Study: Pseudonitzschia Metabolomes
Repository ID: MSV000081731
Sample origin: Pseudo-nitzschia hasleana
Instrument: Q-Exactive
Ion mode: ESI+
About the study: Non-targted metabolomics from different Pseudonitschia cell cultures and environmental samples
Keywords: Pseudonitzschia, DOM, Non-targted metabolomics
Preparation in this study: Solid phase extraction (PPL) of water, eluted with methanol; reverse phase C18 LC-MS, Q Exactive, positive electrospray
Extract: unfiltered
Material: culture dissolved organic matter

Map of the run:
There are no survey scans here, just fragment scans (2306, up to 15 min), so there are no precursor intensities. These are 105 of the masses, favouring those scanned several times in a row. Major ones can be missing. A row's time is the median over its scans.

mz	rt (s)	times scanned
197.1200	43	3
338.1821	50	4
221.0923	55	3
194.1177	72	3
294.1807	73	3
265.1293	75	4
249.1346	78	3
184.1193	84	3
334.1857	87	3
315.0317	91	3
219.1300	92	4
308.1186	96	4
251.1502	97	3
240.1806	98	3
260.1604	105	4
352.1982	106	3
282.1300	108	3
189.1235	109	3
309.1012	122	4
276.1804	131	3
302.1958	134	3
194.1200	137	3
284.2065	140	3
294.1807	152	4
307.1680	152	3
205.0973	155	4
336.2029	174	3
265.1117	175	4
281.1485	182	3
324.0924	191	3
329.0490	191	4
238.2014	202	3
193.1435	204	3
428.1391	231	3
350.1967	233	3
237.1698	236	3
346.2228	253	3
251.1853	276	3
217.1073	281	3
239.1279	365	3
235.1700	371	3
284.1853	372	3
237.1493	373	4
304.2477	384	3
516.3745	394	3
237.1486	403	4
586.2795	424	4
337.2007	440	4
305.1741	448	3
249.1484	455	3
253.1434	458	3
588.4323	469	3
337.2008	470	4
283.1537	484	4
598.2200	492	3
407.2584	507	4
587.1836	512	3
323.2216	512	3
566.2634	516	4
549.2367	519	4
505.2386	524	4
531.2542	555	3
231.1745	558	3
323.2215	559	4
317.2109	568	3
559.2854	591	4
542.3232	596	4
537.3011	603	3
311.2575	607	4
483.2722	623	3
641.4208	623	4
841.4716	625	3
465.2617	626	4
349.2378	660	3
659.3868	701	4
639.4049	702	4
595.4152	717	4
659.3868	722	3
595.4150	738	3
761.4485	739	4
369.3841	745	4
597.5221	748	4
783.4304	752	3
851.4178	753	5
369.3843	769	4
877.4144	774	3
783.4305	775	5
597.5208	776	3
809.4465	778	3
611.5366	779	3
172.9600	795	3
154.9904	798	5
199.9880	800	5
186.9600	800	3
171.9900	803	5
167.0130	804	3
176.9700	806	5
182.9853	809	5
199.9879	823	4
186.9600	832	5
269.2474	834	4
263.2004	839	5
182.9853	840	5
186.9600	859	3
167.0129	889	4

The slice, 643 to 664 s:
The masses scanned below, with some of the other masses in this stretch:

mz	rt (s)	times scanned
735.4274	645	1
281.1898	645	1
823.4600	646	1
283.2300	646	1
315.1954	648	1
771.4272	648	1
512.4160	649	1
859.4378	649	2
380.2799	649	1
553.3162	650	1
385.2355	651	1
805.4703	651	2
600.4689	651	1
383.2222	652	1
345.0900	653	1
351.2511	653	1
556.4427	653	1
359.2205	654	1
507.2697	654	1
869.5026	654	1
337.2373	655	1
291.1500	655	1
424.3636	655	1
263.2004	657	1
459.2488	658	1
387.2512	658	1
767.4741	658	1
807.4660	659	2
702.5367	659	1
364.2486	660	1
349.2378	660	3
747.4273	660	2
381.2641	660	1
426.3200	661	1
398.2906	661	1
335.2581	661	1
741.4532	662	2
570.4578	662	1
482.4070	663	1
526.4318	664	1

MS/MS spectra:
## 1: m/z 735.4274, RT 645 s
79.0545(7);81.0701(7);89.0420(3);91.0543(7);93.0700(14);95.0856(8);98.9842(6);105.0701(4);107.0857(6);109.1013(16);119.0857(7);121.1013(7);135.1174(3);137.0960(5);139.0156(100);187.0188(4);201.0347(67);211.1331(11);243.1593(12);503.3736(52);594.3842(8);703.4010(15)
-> Mass differences fit CH4O to 703.4010. Small ions: 119.0857 C9H11+, 109.1013 C8H13+, 95.0856 C7H11+, 93.0700 C7H9+, 91.0543 C7H7+. Tentative formulas, best first: C39H65N2O7P2+, score 0.15. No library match.

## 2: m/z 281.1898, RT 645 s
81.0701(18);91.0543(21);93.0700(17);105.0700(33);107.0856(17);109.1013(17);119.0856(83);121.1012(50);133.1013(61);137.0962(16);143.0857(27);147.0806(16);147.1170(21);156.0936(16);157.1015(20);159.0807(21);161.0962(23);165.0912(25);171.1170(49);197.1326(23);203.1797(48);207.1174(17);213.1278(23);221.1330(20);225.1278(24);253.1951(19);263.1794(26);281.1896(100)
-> Ion formula C20H25O+; adduct and structure open. Estimated probability 1.00.

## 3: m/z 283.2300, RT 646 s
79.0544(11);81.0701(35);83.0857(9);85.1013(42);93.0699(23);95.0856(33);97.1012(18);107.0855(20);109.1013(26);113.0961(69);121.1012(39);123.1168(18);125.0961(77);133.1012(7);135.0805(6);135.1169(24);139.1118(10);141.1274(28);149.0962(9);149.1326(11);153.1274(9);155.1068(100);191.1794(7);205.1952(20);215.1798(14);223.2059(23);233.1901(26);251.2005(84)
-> Small ions: 83.0857 C6H11+, 81.0701 C6H9+, 79.0544 C6H7+. No confident formula. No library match.

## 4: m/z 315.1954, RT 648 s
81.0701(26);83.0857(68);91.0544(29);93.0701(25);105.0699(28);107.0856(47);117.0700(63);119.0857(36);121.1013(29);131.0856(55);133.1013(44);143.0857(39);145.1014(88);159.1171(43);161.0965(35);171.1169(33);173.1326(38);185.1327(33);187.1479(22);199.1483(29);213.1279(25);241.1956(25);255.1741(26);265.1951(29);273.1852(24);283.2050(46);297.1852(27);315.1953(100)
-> Assigned product ions: 145.1014 C11H13+, 131.0856 C10H11+, 117.0700 C9H9+, 83.0857 C6H11+. Ion formula C20H27O3+; adduct and structure open. Estimated probability 1.00.

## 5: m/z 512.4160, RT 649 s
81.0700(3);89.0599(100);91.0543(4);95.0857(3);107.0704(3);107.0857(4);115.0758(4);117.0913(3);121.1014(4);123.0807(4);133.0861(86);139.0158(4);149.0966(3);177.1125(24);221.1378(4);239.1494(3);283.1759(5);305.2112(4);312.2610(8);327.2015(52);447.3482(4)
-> Fragment formulas: 327.2015 C14H31O8+, 283.1759 C12H27O7+, 177.1125 C8H17O4+, 133.0861 C6H13O3+, 107.0857 C8H11+, 89.0599 C4H9O2+. C26H58NO8+; most likely C26H54O8 as [M+NH4]+. No structure assigned. Estimated probability 0.93. Likely class: Organooxygen compounds.

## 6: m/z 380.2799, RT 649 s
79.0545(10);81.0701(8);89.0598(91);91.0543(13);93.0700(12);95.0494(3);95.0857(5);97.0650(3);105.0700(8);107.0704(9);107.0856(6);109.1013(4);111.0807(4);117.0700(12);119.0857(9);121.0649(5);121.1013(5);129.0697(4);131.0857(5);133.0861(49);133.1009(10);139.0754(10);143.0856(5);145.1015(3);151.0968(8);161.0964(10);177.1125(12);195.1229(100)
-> C22H38NO4+; most likely C22H34O4 as [M+NH4]+. No structure assigned. Estimated probability 0.85.

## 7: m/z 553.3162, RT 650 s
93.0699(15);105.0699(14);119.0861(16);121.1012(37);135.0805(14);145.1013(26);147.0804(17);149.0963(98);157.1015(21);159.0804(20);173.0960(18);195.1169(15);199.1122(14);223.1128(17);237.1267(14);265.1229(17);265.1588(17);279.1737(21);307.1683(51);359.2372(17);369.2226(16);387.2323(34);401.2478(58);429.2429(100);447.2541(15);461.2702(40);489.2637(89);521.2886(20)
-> Fragment formulas: 489.2637 C31H37O5+, 401.2478 C28H33O2+, 307.1683 C21H23O2+, 149.0963 C10H13O+. C33H45O7+; most likely C33H44O7 as [M+H]+. No structure assigned. Estimated probability 0.77.

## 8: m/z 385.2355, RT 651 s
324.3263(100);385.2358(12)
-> Elutes with scan 6, and together they fit one molecule, C22H34O4, as [M+NH4]+ there and [M+Na]+ here. That would make the ion C22H34NaO4+.

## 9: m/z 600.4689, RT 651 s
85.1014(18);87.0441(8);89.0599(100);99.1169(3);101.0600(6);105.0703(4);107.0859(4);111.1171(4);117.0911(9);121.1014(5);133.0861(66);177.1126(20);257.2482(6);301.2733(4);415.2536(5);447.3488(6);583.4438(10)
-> C30H66NO10+; most likely C30H62O10 as [M+NH4]+. No structure assigned. Estimated probability 0.95. Likely class: Organooxygen compounds.
Possible structures for C30H62O10 [M+NH4]+ (probability):
- CCCCCCCCCCOCC(C)OCC(C)OCCOCCOCCOCCOCCOCCOCCO (51%)
- Polidocanol, CCCCCCCCCCCCOCCOCCOCCOCCOCCOCCOCCOCCOCCO (3%)
- other (46%)

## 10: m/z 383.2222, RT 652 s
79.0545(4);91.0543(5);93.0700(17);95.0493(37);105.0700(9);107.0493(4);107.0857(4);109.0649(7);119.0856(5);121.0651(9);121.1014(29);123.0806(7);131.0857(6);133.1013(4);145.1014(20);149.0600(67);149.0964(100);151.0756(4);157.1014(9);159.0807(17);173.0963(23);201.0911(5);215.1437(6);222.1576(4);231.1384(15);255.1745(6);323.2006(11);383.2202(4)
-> Ion formula C24H31O4+; adduct and structure open. Estimated probability 0.94.

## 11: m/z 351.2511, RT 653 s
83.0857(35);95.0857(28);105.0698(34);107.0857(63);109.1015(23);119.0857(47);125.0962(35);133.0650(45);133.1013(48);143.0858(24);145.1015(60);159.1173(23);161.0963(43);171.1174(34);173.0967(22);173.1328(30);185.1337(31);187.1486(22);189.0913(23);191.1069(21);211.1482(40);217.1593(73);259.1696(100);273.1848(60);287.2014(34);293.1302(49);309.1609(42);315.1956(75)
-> Small ions: 145.1015 C11H13+, 133.1013 C10H13+, 119.0857 C9H11+, 107.0857 C8H11+, 83.0857 C6H11+. No confident formula. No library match.

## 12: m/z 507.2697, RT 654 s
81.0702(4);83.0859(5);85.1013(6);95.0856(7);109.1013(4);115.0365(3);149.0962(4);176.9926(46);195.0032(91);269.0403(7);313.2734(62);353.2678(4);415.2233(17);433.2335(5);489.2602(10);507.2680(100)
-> Assigned product ions: 489.2602 C22H43NaO8P+, 313.2734 C19H37O3+, 269.0403 C6H15NaO8P+, 195.0032 C3H9NaO6P+, 176.9926 C3H7NaO5P+, 95.0856 C7H11+. Lipid LPG 16:0 (C22H45O9P, [M+Na]+); chains and positions are not fixed. Estimated probability 0.93.

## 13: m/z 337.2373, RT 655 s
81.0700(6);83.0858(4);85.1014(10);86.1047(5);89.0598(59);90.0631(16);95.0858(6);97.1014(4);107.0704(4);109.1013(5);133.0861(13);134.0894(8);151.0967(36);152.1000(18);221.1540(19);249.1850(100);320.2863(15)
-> Assigned ions: 249.1850 C16H25O2+, 151.0967 C6H15O4+. C20H33O4+; most likely C20H32O4 as [M+H]+. No structure assigned. Estimated probability 0.94.

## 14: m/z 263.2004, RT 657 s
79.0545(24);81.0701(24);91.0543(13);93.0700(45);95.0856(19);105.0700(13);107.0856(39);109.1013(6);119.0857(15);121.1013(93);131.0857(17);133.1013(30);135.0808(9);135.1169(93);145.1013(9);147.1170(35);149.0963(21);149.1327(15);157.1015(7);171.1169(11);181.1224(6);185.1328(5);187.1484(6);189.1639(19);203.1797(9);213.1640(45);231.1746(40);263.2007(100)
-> Assigned ions: 231.1746 C16H23O+, 213.1640 C16H21+, 135.1169 C10H15+, 121.1013 C9H13+, 107.0856 C8H11+, 93.0700 C7H9+. Ion formula C17H27O2+; adduct and structure open. Estimated probability 1.00.

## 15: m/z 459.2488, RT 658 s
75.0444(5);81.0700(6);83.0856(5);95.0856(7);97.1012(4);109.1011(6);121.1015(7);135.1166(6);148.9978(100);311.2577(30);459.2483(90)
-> C21H41NaO7P+; most likely C21H41O7P as [M+Na]+. No structure assigned. Estimated probability 0.89. Likely class: Glycerophospholipids.
Possible structures for C21H41O7P [M+Na]+ (probability):
- CCCCCCC=CCCCCCCCC(=O)OCC(O)COP(=O)(O)OCC (in silico) (19%)
- other (81%)

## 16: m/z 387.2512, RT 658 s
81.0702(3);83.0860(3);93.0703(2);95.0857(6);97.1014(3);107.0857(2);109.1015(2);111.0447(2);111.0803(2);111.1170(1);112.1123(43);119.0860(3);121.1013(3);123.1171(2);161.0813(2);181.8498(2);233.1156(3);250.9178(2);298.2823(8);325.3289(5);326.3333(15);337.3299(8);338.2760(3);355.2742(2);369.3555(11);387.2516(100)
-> Small ions: 112.1123 C7H14N+, 97.1014 C7H13+, 95.0857 C7H11+, 83.0860 C6H11+, 81.0702 C6H9+. No confident formula. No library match.

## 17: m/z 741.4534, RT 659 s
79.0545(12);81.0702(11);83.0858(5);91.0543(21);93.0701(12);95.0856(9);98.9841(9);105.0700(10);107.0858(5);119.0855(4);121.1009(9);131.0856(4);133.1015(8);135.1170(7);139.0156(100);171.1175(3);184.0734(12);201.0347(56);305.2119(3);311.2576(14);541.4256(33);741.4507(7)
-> Small ions: 105.0700 C8H9+, 93.0701 C7H9+, 91.0543 C7H7+, 81.0702 C6H9+, 79.0545 C6H7+. Commonly read as 91.0543 (benzyl or tropylium), though other structures fit. No confident formula. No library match.

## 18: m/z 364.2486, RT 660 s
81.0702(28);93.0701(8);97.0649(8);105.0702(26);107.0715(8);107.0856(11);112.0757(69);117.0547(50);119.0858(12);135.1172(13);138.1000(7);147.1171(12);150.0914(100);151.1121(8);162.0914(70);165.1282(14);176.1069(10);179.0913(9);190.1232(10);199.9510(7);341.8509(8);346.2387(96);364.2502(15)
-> Ion formula C21H34NO4+; adduct and structure open. Estimated probability 1.00.

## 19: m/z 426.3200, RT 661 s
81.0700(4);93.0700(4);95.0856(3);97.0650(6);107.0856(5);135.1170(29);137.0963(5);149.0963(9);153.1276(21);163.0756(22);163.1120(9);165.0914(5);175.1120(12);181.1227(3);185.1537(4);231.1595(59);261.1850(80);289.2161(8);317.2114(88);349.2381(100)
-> Fragments: 349.2381 C21H33O4+, 231.1595 C12H23O4+. Tentative composition C24H44NO5+. Estimated probability 0.65.

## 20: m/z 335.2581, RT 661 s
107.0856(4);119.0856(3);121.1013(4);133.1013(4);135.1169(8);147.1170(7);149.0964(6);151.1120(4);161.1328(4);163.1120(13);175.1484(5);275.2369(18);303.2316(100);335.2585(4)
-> C21H35O3+; most likely C21H34O3 as [M+H]+. No structure assigned. Estimated probability 0.90.

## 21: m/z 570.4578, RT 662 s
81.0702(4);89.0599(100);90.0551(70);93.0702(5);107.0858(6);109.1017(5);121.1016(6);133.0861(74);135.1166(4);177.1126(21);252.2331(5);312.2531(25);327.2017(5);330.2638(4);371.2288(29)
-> Ion formula C29H64NO9+; adduct and structure open. Estimated probability 0.98. Likely class: Organooxygen compounds.

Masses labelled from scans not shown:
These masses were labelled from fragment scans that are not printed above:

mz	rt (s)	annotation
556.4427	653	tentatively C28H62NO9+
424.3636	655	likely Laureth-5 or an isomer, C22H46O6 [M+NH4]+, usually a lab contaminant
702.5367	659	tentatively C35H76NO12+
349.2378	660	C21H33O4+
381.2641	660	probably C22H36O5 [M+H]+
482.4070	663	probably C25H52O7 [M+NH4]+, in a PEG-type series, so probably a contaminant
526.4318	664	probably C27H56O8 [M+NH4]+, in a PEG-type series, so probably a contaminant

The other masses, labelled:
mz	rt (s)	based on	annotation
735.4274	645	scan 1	unknown
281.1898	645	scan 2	C20H25O+
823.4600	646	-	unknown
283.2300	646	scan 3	unknown
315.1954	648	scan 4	C20H27O3+
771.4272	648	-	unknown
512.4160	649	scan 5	probably C26H54O8 [M+NH4]+
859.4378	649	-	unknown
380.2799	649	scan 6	probably C22H34O4 [M+NH4]+
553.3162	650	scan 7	probably C33H44O7 [M+H]+
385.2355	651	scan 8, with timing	probably [M+Na]+ of the molecule that gives 380.2799 (C22H34O4)
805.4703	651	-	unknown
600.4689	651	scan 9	probably C30H62O10 [M+NH4]+
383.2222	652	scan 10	C24H31O4+
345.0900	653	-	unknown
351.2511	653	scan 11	unknown
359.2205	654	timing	probably [M+Na]+ of the molecule that gives 337.2373 (C20H32O4)
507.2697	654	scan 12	LPG 16:0, C22H45O9P [M+Na]+
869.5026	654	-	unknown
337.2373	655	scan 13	probably C20H32O4 [M+H]+
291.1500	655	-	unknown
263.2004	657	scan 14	C17H27O2+
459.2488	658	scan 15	probably C21H41O7P [M+Na]+
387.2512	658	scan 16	unknown
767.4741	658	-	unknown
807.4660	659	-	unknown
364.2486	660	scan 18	C21H34NO4+
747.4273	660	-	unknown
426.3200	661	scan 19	tentatively C24H44NO5+
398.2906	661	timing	probably [M+NH4]+ of the molecule that gives 381.2641 (C22H36O5)
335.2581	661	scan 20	probably C21H34O3 [M+H]+
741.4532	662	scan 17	unknown
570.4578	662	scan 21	C29H64NO9+, in a PEG-type series, so probably a contaminant

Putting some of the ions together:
- At 649 s, 2 masses probably come from one molecule, C22H34O4: 380.2799 [M+NH4]+ and 385.2355 [M+Na]+.
- At 655 s, 2 masses probably come from one molecule, C20H32O4: 337.2373 [M+H]+ and 359.2205 [M+Na]+.
- At 660 s, 2 masses probably come from one molecule, C22H36O5: 381.2641 [M+H]+ and 398.2906 [M+NH4]+.